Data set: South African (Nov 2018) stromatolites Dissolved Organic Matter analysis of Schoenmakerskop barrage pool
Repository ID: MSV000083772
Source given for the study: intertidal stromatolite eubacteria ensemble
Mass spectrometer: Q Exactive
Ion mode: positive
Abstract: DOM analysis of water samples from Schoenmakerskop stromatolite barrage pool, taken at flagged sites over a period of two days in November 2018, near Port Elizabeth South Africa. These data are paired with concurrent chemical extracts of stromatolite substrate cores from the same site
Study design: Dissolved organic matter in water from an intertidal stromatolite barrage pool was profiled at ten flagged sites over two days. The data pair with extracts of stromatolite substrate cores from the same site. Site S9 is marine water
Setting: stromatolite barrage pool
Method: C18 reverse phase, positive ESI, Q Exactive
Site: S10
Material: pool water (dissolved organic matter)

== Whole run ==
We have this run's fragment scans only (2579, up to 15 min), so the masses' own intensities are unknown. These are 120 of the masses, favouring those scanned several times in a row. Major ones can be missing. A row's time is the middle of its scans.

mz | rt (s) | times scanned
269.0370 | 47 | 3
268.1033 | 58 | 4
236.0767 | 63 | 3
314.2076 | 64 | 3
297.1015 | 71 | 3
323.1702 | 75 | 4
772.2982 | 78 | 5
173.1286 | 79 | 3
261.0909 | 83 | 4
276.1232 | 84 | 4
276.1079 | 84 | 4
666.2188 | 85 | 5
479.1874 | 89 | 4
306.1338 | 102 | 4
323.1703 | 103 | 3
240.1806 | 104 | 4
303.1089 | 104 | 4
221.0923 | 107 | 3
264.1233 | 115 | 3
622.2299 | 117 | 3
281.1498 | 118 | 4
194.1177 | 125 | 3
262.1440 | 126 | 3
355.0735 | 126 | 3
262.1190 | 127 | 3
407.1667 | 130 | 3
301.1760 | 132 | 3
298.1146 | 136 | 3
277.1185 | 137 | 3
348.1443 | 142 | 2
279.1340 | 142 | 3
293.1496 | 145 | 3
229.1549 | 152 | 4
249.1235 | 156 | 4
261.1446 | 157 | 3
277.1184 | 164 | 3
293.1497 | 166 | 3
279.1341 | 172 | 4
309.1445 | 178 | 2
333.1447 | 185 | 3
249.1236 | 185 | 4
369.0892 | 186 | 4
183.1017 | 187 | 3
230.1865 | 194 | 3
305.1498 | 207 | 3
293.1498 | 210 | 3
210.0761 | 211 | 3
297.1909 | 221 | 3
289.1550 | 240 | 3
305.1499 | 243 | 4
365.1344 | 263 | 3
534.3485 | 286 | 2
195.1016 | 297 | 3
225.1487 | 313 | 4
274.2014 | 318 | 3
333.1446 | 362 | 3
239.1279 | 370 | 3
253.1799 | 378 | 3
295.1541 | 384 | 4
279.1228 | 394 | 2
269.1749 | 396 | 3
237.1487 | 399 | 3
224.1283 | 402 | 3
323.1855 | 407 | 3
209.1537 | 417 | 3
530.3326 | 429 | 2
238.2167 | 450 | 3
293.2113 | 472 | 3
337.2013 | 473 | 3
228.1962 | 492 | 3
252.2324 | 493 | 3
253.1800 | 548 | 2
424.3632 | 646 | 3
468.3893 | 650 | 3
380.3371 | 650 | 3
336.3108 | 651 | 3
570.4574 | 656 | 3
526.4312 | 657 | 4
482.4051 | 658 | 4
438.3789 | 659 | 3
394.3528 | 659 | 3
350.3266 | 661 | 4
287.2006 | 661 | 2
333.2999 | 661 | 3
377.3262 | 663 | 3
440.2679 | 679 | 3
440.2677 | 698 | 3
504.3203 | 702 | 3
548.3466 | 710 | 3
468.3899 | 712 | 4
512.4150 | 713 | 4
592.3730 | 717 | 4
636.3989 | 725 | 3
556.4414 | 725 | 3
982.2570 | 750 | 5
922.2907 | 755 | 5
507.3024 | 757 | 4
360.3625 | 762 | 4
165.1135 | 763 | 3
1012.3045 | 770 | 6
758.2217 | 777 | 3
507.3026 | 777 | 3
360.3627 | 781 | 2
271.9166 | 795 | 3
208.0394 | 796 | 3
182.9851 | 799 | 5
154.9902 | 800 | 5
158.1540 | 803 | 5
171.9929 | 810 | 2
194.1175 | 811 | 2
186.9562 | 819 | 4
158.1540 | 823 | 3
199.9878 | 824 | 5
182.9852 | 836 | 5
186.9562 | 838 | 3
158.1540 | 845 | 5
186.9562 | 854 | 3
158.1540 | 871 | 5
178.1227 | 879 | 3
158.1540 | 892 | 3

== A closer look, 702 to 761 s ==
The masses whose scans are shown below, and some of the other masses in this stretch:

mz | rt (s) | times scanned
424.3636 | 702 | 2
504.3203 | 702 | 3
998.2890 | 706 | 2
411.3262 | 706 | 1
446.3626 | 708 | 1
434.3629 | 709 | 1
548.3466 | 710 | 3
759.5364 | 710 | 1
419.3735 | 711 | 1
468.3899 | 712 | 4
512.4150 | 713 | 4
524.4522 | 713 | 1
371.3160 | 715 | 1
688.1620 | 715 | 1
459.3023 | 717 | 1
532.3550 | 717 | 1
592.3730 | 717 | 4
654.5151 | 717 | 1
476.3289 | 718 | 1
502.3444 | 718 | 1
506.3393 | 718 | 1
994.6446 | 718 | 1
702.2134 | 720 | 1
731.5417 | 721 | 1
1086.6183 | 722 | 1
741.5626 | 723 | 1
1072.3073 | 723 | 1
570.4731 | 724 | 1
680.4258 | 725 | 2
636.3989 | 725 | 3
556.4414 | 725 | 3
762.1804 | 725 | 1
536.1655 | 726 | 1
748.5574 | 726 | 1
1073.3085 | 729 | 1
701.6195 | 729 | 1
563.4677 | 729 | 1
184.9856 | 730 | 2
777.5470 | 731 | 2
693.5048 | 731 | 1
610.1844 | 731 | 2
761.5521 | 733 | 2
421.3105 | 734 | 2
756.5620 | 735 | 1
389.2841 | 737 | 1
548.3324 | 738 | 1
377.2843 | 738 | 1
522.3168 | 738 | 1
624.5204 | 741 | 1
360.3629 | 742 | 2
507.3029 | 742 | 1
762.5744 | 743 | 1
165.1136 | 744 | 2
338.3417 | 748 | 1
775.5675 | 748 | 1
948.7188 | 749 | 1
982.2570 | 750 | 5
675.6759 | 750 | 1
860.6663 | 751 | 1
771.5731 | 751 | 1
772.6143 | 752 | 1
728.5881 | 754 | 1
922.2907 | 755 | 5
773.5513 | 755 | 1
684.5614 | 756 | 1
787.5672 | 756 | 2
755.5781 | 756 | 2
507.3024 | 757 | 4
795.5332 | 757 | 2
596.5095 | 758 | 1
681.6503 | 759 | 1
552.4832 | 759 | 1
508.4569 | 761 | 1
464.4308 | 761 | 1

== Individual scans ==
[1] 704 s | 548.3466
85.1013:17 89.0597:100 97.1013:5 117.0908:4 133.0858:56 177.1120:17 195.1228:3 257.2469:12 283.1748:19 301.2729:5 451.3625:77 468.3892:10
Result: Tentatively CCCCCCCCCCCCOCCOCCOCCOCCOCCOCCOS(=O)(=O)O or a related isomer (C24H50O10S, [M+NH4]+). (p = 0.70). Class: Organic sulfuric acids and derivatives.
Peaks: 85.1013 = C6H13+ | 89.0597 = C4H9O2+ | 97.1013 = C7H13+ | 133.0858 = C6H13O3+ | 177.1120 = C8H17O4+ | 257.2469 = C16H33O2+ | 283.1748 = C12H27O7+ | 301.2729 = C18H37O3+ | 451.3625 = C24H51O7+ (loss of H3NO3S)

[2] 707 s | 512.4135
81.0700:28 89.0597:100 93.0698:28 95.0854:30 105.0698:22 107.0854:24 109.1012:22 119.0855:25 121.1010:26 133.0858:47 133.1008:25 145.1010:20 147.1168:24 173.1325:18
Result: Small ions: 173.1325 C13H17+, 147.1168 C11H15+, 145.1010 C11H13+, 133.1008 C10H13+, 133.0858 C6H13O3+, 119.0855 C9H11+, 109.1012 C8H13+, 107.0854 C8H11+, 105.0698 C8H9+, 95.0854 C7H11+, 93.0698 C7H9+, 89.0597 C4H9O2+, 81.0700 C6H9+. No confident formula. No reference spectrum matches.

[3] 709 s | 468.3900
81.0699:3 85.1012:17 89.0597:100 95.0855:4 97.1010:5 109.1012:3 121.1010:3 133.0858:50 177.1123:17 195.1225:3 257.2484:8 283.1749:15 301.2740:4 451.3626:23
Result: C24H54NO7+; most likely C24H50O7 as [M+NH4]+. No structure assigned. (p = 0.80). Class: Organooxygen compounds.
Possible structures for C24H50O7 [M+NH4]+ (probability): Hexaethylene glycol monododecyl ether, CCCCCCCCCCCCOCCOCCOCCOCCOCCOCCO (0.20) | CCCCCCCCCCC(C)OCCOCCOCCOCCOCCOCCO (in silico) (0.05) | none of these (0.75)
Peaks: 85.1012 = C6H13+ | 95.0855 = C7H11+ | 97.1010 = C7H13+ | 257.2484 = C16H33O2+ | 283.1749 = C12H27O7+ | 451.3626 = C24H51O7+ (loss of NH3)

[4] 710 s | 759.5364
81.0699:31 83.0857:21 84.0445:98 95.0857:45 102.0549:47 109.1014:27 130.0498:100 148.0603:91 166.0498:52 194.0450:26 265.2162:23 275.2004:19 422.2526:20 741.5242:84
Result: Tentative composition C40H75N2O11+. (p = 0.87).
Peaks: 81.0699 = C6H9+ | 83.0857 = C6H11+ | 84.0445 = C4H6NO+ | 95.0857 = C7H11+ | 102.0549 = C4H8NO2+ | 109.1014 = C8H13+ | 130.0498 = C5H8NO3+ | 148.0603 = C5H10NO4+ | 166.0498 = C8H8NO3+ | 194.0450 = C9H8NO4+ | 265.2162 = C17H29O2+ | 275.2004 = C18H27O2+ | 741.5242 = C40H73N2O10+ (loss of H2O)

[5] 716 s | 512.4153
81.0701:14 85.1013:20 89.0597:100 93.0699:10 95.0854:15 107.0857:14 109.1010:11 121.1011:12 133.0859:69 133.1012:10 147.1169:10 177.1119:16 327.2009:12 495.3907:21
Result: C26H58NO8+; most likely C26H54O8 as [M+NH4]+. No structure assigned. (p = 0.91). Class: Organooxygen compounds.
Peaks: 81.0701 = C6H9+ | 85.1013 = C6H13+ | 89.0597 = C4H9O2+ | 93.0699 = C7H9+ | 95.0854 = C7H11+ | 107.0857 = C8H11+ | 109.1010 = C8H13+ | 133.0859 = C6H13O3+ | 133.1012 = C10H13+ | 147.1169 = C11H15+ | 177.1119 = C8H17O4+ | 327.2009 = C14H31O8+

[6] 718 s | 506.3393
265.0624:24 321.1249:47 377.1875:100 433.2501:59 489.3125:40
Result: Tentatively bis(2,4-ditert-butylphenyl) methyl phosphate, COP(=O)(Oc1ccc(C(C)(C)C)cc1C(C)(C)C)Oc1ccc(C(C)(C)C)cc1C(C)(C)C (C29H45O4P, [M+NH4]+). (p = 0.64).
Possible structures for C29H45O4P [M+NH4]+ (probability): bis(2,4-ditert-butylphenyl) methyl phosphate, COP(=O)(Oc1ccc(C(C)(C)C)cc1C(C)(C)C)Oc1ccc(C(C)(C)C)cc1C(C)(C)C (0.64) | none of these (0.36)
Peaks: 265.0624 = C13H14O4P+ | 321.1249 = C17H22O4P+ | 377.1875 = C21H30O4P+ | 433.2501 = C25H38O4P+ (loss of C4H11N) | 489.3125 = C29H46O4P+ (loss of NH3)

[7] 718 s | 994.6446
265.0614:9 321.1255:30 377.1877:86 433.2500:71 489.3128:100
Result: Comes out with scan 6, and together they fit one molecule, C29H45O4P, as [M+NH4]+ there and [2M+NH4]+ here. Tentatively bis(2,4-ditert-butylphenyl) methyl phosphate, COP(=O)(Oc1ccc(C(C)(C)C)cc1C(C)(C)C)Oc1ccc(C(C)(C)C)cc1C(C)(C)C (C29H45O4P, [2M+NH4]+). Another ion of the same compound would help confirm this. (p = 0.59).
Peaks: 265.0614 = C13H14O4P+ | 321.1255 = C17H22O4P+ | 377.1877 = C21H30O4P+ | 433.2500 = C25H38O4P+ | 489.3128 = C29H46O4P+

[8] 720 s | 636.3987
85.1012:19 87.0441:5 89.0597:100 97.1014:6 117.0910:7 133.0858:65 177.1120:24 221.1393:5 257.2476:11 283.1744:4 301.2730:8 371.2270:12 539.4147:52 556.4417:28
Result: Likely CCCCCCCCCCCCOCCOCCOCCOCCOCCOCCOCCOCCOS(=O)(=O)O or a close isomer (C28H58O12S, [M+NH4]+). (p = 0.72). Class: Organic sulfuric acids and derivatives.
Peaks: 85.1012 = C6H13+ | 87.0441 = C4H7O2+ | 89.0597 = C4H9O2+ | 97.1014 = C7H13+ | 117.0910 = C6H13O2+ | 133.0858 = C6H13O3+ | 177.1120 = C8H17O4+ | 221.1393 = C10H21O5+ | 257.2476 = C16H33O2+ | 301.2730 = C18H37O3+ | 371.2270 = C16H35O9+ | 539.4147 = C28H59O9+ (loss of H3NO3S)

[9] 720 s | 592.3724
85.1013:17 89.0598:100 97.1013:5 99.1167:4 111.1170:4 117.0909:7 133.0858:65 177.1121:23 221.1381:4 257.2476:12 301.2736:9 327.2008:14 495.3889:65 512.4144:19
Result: Tentatively CCCCCCCCCCCCOCCOCCOCCOCCOCCOCCOCCOS(=O)(=O)O or a related isomer (C26H54O11S, [M+NH4]+). (p = 0.57). Class: Organic sulfuric acids and derivatives.
Peaks: 85.1013 = C6H13+ | 89.0598 = C4H9O2+ | 97.1013 = C7H13+ | 111.1170 = C8H15+ | 117.0909 = C6H13O2+ | 133.0858 = C6H13O3+ | 177.1121 = C8H17O4+ | 257.2476 = C16H33O2+ | 301.2736 = C18H37O3+ | 327.2008 = C14H31O8+ | 495.3889 = C26H55O8+ (loss of H3NO3S)

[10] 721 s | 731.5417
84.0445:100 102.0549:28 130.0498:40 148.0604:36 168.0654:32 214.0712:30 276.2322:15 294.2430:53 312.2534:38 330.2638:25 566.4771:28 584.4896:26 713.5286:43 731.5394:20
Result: Tentative formulas, best first: C39H75N2O10+, score 0.60. If right, neutral C39H74N2O10, [M+H]+. Under C39H75N2O10+: fragments: 713.5286 C39H73N2O9+, 584.4896 C34H66NO6+, 566.4771 C34H64NO5+, 330.2638 C18H36NO4+, 312.2534 C18H34NO3+, 294.2430 C18H32NO2+, 276.2322 C18H30NO+, 214.0712 C9H12NO5+, 168.0654 C8H10NO3+, 148.0604 C5H10NO4+, 130.0498 C5H8NO3+, 102.0549 C4H8NO2+, 84.0445 C4H6NO+. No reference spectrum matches.

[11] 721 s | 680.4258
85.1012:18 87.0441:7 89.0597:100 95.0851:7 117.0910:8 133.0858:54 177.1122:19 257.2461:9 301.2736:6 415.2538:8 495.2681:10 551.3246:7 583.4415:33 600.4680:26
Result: Tentatively CCCCCCCCCCCCOCCOCCOCCOCCOCCOCCOCCOCCOCCOS(=O)(=O)O or a related isomer (C30H62O13S, [M+NH4]+). (p = 0.57). Class: Organic sulfuric acids and derivatives.
Peaks: 85.1012 = C6H13+ | 87.0441 = C4H7O2+ | 89.0597 = C4H9O2+ | 95.0851 = C7H11+ | 117.0910 = C6H13O2+ | 133.0858 = C6H13O3+ | 177.1122 = C8H17O4+ | 301.2736 = C18H37O3+ | 415.2538 = C18H39O10+ | 551.3246 = C27H51O9S+ | 583.4415 = C30H63O10+ (loss of H3NO3S)

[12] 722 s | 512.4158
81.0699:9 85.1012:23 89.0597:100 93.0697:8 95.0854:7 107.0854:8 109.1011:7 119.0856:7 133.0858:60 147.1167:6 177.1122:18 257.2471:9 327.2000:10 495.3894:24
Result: The ion is C26H58NO8+. (p = 0.99). Class: Organooxygen compounds.
Peaks: 81.0699 = C6H9+ | 85.1012 = C6H13+ | 89.0597 = C4H9O2+ | 93.0697 = C7H9+ | 95.0854 = C7H11+ | 107.0854 = C8H11+ | 109.1011 = C8H13+ | 119.0856 = C9H11+ | 133.0858 = C6H13O3+ | 147.1167 = C11H15+ | 177.1122 = C8H17O4+ | 257.2471 = C16H33O2+ | 495.3894 = C26H55O8+ (loss of NH3)

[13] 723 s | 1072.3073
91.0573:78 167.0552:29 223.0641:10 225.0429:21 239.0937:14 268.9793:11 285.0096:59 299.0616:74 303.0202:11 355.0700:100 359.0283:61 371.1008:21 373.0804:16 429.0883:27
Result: Likely siloxane background ion. (p = 0.95)

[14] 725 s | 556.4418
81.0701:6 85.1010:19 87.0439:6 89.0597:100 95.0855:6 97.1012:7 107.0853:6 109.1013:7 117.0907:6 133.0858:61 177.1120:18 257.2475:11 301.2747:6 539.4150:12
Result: The ion is C28H62NO9+. (p = 1.00). Class: Organooxygen compounds.
Peaks: 81.0701 = C6H9+ | 85.1010 = C6H13+ | 87.0439 = C4H7O2+ | 89.0597 = C4H9O2+ | 95.0855 = C7H11+ | 97.1012 = C7H13+ | 107.0853 = C8H11+ | 109.1013 = C8H13+ | 117.0907 = C6H13O2+ | 133.0858 = C6H13O3+ | 177.1120 = C8H17O4+ | 257.2475 = C16H33O2+ | 539.4150 = C28H59O9+ (loss of NH3)

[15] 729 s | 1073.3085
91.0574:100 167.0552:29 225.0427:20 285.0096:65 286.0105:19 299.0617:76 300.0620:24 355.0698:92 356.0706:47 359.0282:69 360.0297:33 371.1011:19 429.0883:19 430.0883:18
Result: Likely siloxane background ion. (p = 0.95)

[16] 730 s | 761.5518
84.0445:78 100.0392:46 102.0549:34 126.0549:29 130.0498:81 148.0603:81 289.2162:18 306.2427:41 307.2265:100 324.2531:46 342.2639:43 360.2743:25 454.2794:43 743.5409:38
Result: Mass differences fit H2O to 743.5409. Small ions: 148.0603 C5H10NO4+, 130.0498 C5H8NO3+, 126.0549 C6H8NO2+, 102.0549 C4H8NO2+, 100.0392 C4H6NO2+, 84.0445 C4H6NO+. No confident formula. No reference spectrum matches.

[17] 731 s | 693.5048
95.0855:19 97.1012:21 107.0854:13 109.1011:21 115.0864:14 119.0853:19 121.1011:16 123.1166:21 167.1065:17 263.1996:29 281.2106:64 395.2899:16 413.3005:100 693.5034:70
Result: Tentative composition C39H69N2O8+. This scan alone may not settle the call. (p = 0.75).
Peaks: 95.0855 = C7H11+ | 97.1012 = C7H13+ | 107.0854 = C8H11+ | 109.1011 = C8H13+ | 115.0864 = C5H11N2O+ | 119.0853 = C9H11+ | 123.1166 = C9H15+ | 167.1065 = C10H15O2+ | 263.1996 = C17H27O2+ | 281.2106 = C17H29O3+ | 395.2899 = C22H39N2O4+ | 413.3005 = C22H41N2O5+ | 693.5034 = precursor

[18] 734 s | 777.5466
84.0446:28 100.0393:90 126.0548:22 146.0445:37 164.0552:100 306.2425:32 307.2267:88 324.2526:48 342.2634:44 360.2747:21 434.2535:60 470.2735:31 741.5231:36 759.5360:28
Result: C40H77N2O12+; most likely C40H76N2O12 as [M+H]+. No structure assigned. (p = 0.79).
Peaks: 84.0446 = C4H6NO+ | 100.0393 = C4H6NO2+ | 126.0548 = C6H8NO2+ | 146.0445 = C5H8NO4+ | 164.0552 = C5H10NO5+ | 306.2425 = C19H32NO2+ | 307.2267 = C19H31O3+ | 324.2526 = C19H34NO3+ | 342.2634 = C19H36NO4+ | 360.2747 = C19H38NO5+ | 759.5360 = C40H75N2O11+ (loss of H2O)

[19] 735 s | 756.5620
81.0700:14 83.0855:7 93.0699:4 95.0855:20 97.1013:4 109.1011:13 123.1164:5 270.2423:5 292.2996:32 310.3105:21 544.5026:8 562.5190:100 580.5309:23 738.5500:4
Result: Tentatively CCCCC=CCCCCCCCCC(O)C(=O)NC(COC1OC(C(=O)O)C(O)C(O)C1O)C(O)CCCCCCCCCC=CCCCCCC or a related isomer (C42H77NO10, [M+H]+). (p = 0.52). Class: Sphingolipids.
Possible structures for C42H77NO10 [M+H]+ (probability): CCCCC=CCCCCCCCCC(O)C(=O)NC(COC1OC(C(=O)O)C(O)C(O)C1O)C(O)CCCCCCCCCC=CCCCCCC (0.20) | none of these (0.80)
Peaks: 81.0700 = C6H9+ | 83.0855 = C6H11+ | 93.0699 = C7H9+ | 95.0855 = C7H11+ | 97.1013 = C7H13+ | 109.1011 = C8H13+ | 123.1164 = C9H15+ | 270.2423 = C16H32NO2+ | 292.2996 = C20H38N+ | 310.3105 = C20H40NO+ | 562.5190 = C36H68NO3+ | 580.5309 = C36H70NO4+ | 738.5500 = C42H76NO9+ (loss of H2O)

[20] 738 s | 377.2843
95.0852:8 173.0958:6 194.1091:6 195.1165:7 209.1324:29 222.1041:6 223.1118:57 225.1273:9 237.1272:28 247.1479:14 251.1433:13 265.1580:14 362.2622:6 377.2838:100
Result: The ion is C27H37O+. This scan alone may not settle the call. (p = 0.91).
Peaks: 95.0852 = C7H11+ | 173.0958 = C12H13O+ | 195.1165 = C15H15+ | 209.1324 = C16H17+ | 222.1041 = C16H14O+• | 223.1118 = C16H15O+ | 225.1273 = C16H17O+ | 237.1272 = C17H17O+ | 247.1479 = C19H19+ | 251.1433 = C18H19O+ | 265.1580 = C19H21O+ | 377.2838 = precursor

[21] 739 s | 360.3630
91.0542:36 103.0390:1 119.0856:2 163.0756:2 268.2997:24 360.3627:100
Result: Cetalkonium, CCCCCCCCCCCCCCCC[N+](C)(C)Cc1ccccc1 or a close isomer (C25H46N, [M]+). (p = 0.94). Class: Benzene and substituted derivatives.
Peaks: 91.0542 = C7H7+ | 119.0856 = C9H11+ | 268.2997 = C18H38N+ (loss of C7H8) | 360.3627 = precursor

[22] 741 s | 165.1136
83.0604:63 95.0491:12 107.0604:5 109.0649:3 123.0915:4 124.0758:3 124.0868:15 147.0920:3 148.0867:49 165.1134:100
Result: The ion is C8H13N4+. (p = 1.00).
Peaks: 83.0604 = C4H7N2+ (loss of C4H6N2) | 107.0604 = C6H7N2+ (loss of C2H6N2) | 123.0915 = C7H11N2+ (loss of CH2N2) | 124.0868 = C6H10N3+ (loss of C2H3N) | 148.0867 = C8H10N3+ (loss of NH3) | 165.1134 = precursor

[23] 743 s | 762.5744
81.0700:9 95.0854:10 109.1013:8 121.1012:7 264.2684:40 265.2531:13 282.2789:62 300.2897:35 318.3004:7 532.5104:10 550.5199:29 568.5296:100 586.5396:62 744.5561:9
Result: Tentative composition C41H80NO11+. (p = 0.54).
Peaks: 81.0700 = C6H9+ | 95.0854 = C7H11+ | 109.1013 = C8H13+ | 264.2684 = C18H34N+ | 265.2531 = C18H33O+ | 282.2789 = C18H36NO+ | 300.2897 = C18H38NO2+ | 318.3004 = C18H40NO3+ | 532.5104 = C35H66NO2+ | 550.5199 = C35H68NO3+ | 568.5296 = C35H70NO4+ | 586.5396 = C35H72NO5+

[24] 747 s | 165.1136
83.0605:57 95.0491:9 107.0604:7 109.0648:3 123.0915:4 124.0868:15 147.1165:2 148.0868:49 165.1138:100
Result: The ion is C8H13N4+. (p = 1.00).
Peaks: 83.0605 = C4H7N2+ (loss of C4H6N2) | 107.0604 = C6H7N2+ (loss of C2H6N2) | 123.0915 = C7H11N2+ (loss of CH2N2) | 124.0868 = C6H10N3+ (loss of C2H3N) | 148.0868 = C8H10N3+ (loss of NH3) | 165.1138 = precursor

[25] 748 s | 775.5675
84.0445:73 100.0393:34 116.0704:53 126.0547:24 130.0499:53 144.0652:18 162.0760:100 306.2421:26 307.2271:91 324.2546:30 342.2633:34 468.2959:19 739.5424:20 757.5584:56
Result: Small ions: 162.0760 C6H12NO4+, 144.0652 C6H10NO3+, 130.0499 C5H8NO3+, 126.0547 C6H8NO2+, 116.0704 C5H10NO2+, 100.0393 C4H6NO2+, 84.0445 C4H6NO+. No confident formula. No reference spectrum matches.

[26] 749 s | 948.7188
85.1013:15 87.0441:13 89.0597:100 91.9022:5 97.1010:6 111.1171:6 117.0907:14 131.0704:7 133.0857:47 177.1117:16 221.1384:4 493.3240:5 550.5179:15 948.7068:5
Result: C48H102NO16+; most likely C48H98O16 as [M+NH4]+. No structure assigned. (p = 0.87).
Possible structures for C48H98O16 [M+NH4]+ (probability): CCCCCCCCCCCCCCCCCCOCCOCCOCCOCCOCCOCCOCCOCCOCCOCCOCCOCCOCCOCCOCCO (0.48) | none of these (0.52)
Peaks: 85.1013 = C6H13+ | 87.0441 = C4H7O2+ | 89.0597 = C4H9O2+ | 97.1010 = C7H13+ | 111.1171 = C8H15+ | 117.0907 = C6H13O2+ | 131.0704 = C6H11O3+ | 133.0857 = C6H13O3+ | 177.1117 = C8H17O4+ | 221.1384 = C10H21O5+

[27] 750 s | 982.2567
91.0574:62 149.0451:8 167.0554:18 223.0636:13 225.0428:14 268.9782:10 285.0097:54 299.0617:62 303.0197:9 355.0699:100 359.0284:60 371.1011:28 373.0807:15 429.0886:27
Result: Likely siloxane background ion. (p = 0.95)

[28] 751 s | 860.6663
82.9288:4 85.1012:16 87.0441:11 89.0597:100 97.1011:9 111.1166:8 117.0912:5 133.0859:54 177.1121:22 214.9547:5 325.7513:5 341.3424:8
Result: Tentatively CCCCCCCCCCCCCCCCCCOCCOCCOCCOCCOCCOCCOCCOCCOCCOCCOCCOCCOCCO or a related isomer (C44H90O14, [M+NH4]+). (p = 0.60). Class: Organooxygen compounds.
Peaks: 85.1012 = C6H13+ | 87.0441 = C4H7O2+ | 89.0597 = C4H9O2+ | 97.1011 = C7H13+ | 111.1166 = C8H15+ | 117.0912 = C6H13O2+ | 133.0859 = C6H13O3+ | 177.1121 = C8H17O4+ | 341.3424 = C22H45O2+

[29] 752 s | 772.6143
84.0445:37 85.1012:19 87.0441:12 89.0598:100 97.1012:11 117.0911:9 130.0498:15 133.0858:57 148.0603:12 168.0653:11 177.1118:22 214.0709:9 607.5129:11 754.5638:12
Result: Tentative composition C40H86NO12+. (p = 0.83).
Peaks: 85.1012 = C6H13+ | 87.0441 = C4H7O2+ | 89.0598 = C4H9O2+ | 97.1012 = C7H13+ | 117.0911 = C6H13O2+ | 133.0858 = C6H13O3+ | 168.0653 = C8H10NO3+ | 177.1118 = C8H17O4+ | 214.0709 = C9H12NO5+ | 607.5129 = C34H71O8+

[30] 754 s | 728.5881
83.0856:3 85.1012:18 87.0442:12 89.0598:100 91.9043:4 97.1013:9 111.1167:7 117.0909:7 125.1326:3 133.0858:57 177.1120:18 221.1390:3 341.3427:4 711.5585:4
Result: Tentatively CCCCCCCCCCCCCCCCCCOCCOCCOCCOCCOCCOCCOCCOCCOCCOCCO or a related isomer (C38H78O11, [M+NH4]+). (p = 0.53). Class: Organooxygen compounds.
Peaks: 85.1012 = C6H13+ | 87.0442 = C4H7O2+ | 97.1013 = C7H13+ | 111.1167 = C8H15+ | 117.0909 = C6H13O2+

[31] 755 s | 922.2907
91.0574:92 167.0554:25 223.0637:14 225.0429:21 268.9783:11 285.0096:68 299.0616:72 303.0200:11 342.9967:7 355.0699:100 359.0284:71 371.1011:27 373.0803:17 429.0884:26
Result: Likely siloxane background ion. (p = 0.95)

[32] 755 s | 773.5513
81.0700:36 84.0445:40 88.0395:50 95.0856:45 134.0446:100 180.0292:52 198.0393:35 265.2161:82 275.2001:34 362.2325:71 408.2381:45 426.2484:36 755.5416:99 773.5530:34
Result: Mass differences fit H2O to 755.5416. Small ions: 95.0856 C7H11+, 88.0395 C3H6NO2+, 84.0445 C4H6NO+, 81.0700 C6H9+. No confident formula. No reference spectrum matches.

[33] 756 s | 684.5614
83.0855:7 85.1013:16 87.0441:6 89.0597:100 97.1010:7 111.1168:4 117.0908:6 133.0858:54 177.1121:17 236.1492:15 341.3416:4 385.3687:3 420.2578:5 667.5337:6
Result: Likely CCCCCCCCCCCCCCCCCCOCCOCCOCCOCCOCCOCCOCCOCCOCCO or a close isomer (C36H74O10, [M+NH4]+). (p = 0.71). Class: Organooxygen compounds.
Peaks: 83.0855 = C6H11+ | 85.1013 = C6H13+ | 87.0441 = C4H7O2+ | 97.1010 = C7H13+ | 111.1168 = C8H15+ | 117.0908 = C6H13O2+ | 236.1492 = C10H22NO5+ | 667.5337 = C36H75O10+ (loss of NH3)

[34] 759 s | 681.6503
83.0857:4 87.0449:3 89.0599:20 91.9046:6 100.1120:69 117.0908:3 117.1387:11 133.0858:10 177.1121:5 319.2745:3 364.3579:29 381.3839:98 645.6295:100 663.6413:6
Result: Tentatively CCCCCCC(O)CCCCCCCCCCC(=O)NCCCCCCNC(=O)CCCCCCCCCCC(O)CCCCCC or a related isomer (C42H84N2O4, [M+H]+). (p = 0.58). Class: Fatty Acyls.
Peaks: 100.1120 = C6H14N+ | 117.1387 = C6H17N2+ | 364.3579 = C24H46NO+ | 381.3839 = C24H49N2O+ | 645.6295 = C42H81N2O2+ (loss of 2 H2O) | 663.6413 = C42H83N2O3+ (loss of H2O)

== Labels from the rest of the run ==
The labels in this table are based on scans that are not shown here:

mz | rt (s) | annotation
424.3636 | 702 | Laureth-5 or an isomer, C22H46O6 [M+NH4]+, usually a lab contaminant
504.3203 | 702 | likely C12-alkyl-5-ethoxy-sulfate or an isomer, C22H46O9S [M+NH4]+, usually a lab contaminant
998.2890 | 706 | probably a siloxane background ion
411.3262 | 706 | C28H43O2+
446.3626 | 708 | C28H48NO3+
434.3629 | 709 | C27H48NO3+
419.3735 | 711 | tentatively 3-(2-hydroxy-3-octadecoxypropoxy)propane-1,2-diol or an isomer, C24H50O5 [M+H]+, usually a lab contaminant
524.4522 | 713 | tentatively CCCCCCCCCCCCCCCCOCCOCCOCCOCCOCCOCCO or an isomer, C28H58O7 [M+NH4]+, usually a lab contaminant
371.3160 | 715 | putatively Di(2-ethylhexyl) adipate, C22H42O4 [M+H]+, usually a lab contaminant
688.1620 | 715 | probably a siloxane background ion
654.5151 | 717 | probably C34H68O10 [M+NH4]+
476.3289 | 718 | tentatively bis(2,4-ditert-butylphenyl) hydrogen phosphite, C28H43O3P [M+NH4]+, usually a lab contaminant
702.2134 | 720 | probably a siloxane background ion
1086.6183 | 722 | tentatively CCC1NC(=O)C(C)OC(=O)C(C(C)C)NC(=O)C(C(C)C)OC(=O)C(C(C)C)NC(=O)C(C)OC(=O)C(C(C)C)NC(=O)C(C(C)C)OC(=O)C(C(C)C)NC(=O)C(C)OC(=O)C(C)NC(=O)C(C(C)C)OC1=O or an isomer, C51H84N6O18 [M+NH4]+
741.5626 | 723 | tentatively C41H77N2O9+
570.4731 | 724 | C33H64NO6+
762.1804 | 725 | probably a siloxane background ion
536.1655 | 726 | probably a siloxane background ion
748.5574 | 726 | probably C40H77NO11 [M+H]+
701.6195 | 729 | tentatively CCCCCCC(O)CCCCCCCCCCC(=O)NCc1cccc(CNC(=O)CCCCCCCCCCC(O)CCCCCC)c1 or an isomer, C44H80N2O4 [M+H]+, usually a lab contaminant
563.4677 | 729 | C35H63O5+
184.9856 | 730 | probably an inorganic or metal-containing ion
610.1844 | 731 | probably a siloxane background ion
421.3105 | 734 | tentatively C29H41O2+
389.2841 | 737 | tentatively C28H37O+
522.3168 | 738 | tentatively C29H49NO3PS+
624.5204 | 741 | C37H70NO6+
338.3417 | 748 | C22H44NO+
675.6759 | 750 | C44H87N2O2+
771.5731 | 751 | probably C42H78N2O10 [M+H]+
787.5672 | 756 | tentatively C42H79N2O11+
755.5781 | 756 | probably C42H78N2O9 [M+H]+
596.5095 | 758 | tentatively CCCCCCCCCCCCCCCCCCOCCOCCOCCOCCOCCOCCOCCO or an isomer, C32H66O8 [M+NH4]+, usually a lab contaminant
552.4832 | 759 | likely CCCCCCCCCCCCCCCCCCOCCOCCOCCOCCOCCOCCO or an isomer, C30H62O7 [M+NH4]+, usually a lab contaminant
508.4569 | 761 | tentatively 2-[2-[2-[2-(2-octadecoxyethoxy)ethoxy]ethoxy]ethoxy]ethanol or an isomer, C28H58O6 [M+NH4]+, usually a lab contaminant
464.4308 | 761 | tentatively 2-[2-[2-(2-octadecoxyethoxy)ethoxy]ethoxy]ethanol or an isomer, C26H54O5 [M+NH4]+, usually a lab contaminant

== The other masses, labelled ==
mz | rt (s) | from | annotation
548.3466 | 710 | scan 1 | tentatively CCCCCCCCCCCCOCCOCCOCCOCCOCCOCCOS(=O)(=O)O or an isomer, C24H50O10S [M+NH4]+, usually a lab contaminant
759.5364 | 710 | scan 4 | tentatively C40H75N2O11+
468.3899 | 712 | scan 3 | probably C24H50O7 [M+NH4]+, in a PEG-type series, so probably a contaminant
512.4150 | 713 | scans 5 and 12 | probably C26H54O8 [M+NH4]+, in a PEG-type series, so probably a contaminant
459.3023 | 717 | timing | probably [M+H]+ of the molecule that gives 476.3289 (C28H43O3P), usually a lab contaminant
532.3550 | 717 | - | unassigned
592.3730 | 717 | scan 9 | tentatively CCCCCCCCCCCCOCCOCCOCCOCCOCCOCCOCCOS(=O)(=O)O or an isomer, C26H54O11S [M+NH4]+, usually a lab contaminant
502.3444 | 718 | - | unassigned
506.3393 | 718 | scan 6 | tentatively bis(2,4-ditert-butylphenyl) methyl phosphate, C29H45O4P [M+NH4]+, usually a lab contaminant
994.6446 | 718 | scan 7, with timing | probably [2M+NH4]+ of the molecule that gives 506.3393 (tentatively bis(2,4-ditert-butylphenyl) methyl phosphate), usually a lab contaminant
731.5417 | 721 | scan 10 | unassigned
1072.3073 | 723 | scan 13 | probably a siloxane background ion
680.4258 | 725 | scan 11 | tentatively CCCCCCCCCCCCOCCOCCOCCOCCOCCOCCOCCOCCOCCOS(=O)(=O)O or an isomer, C30H62O13S [M+NH4]+, usually a lab contaminant
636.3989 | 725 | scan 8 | likely CCCCCCCCCCCCOCCOCCOCCOCCOCCOCCOCCOCCOS(=O)(=O)O or an isomer, C28H58O12S [M+NH4]+, usually a lab contaminant
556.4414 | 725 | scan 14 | C28H62NO9+, in a PEG-type series, so probably a contaminant
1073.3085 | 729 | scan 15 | probably a siloxane background ion
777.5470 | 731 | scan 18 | probably C40H76N2O12 [M+H]+
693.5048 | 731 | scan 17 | tentatively C39H69N2O8+
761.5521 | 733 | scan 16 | unassigned
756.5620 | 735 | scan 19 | tentatively CCCCC=CCCCCCCCCC(O)C(=O)NC(COC1OC(C(=O)O)C(O)C(O)C1O)C(O)CCCCCCCCCC=CCCCCCC or an isomer, C42H77NO10 [M+H]+
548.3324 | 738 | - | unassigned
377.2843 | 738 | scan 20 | probably C27H37O+
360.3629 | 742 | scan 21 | Cetalkonium or an isomer, C25H46N [M]+, usually a lab contaminant
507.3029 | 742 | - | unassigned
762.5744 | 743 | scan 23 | tentatively C41H80NO11+
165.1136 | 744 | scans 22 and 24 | C8H13N4+
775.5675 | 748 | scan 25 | unassigned
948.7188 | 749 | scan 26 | probably C48H98O16 [M+NH4]+
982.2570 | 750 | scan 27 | probably a siloxane background ion
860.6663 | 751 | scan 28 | tentatively CCCCCCCCCCCCCCCCCCOCCOCCOCCOCCOCCOCCOCCOCCOCCOCCOCCOCCOCCO or an isomer, C44H90O14 [M+NH4]+, usually a lab contaminant
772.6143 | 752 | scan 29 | tentatively C40H86NO12+, in a PEG-type series, so probably a contaminant
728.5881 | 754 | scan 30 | tentatively CCCCCCCCCCCCCCCCCCOCCOCCOCCOCCOCCOCCOCCOCCOCCOCCO or an isomer, C38H78O11 [M+NH4]+, usually a lab contaminant
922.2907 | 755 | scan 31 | probably a siloxane background ion
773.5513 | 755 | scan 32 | unassigned
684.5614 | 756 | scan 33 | likely CCCCCCCCCCCCCCCCCCOCCOCCOCCOCCOCCOCCOCCOCCOCCO or an isomer, C36H74O10 [M+NH4]+, usually a lab contaminant
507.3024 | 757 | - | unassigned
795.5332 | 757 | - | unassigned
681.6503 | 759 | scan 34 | tentatively CCCCCCC(O)CCCCCCCCCCC(=O)NCCCCCCNC(=O)CCCCCCCCCCC(O)CCCCCC or an isomer, C42H84N2O4 [M+H]+, usually a lab contaminant

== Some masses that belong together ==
- At 718 s, 2 masses probably come from one molecule, tentatively bis(2,4-ditert-butylphenyl) hydrogen phosphite (C28H43O3P), usually a lab contaminant: 476.3289 [M+NH4]+ and 459.3023 [M+H]+.
- At 718 s, 2 masses probably come from one molecule, tentatively bis(2,4-ditert-butylphenyl) methyl phosphate (C29H45O4P), usually a lab contaminant: 506.3393 [M+NH4]+ and 994.6446 [2M+NH4]+.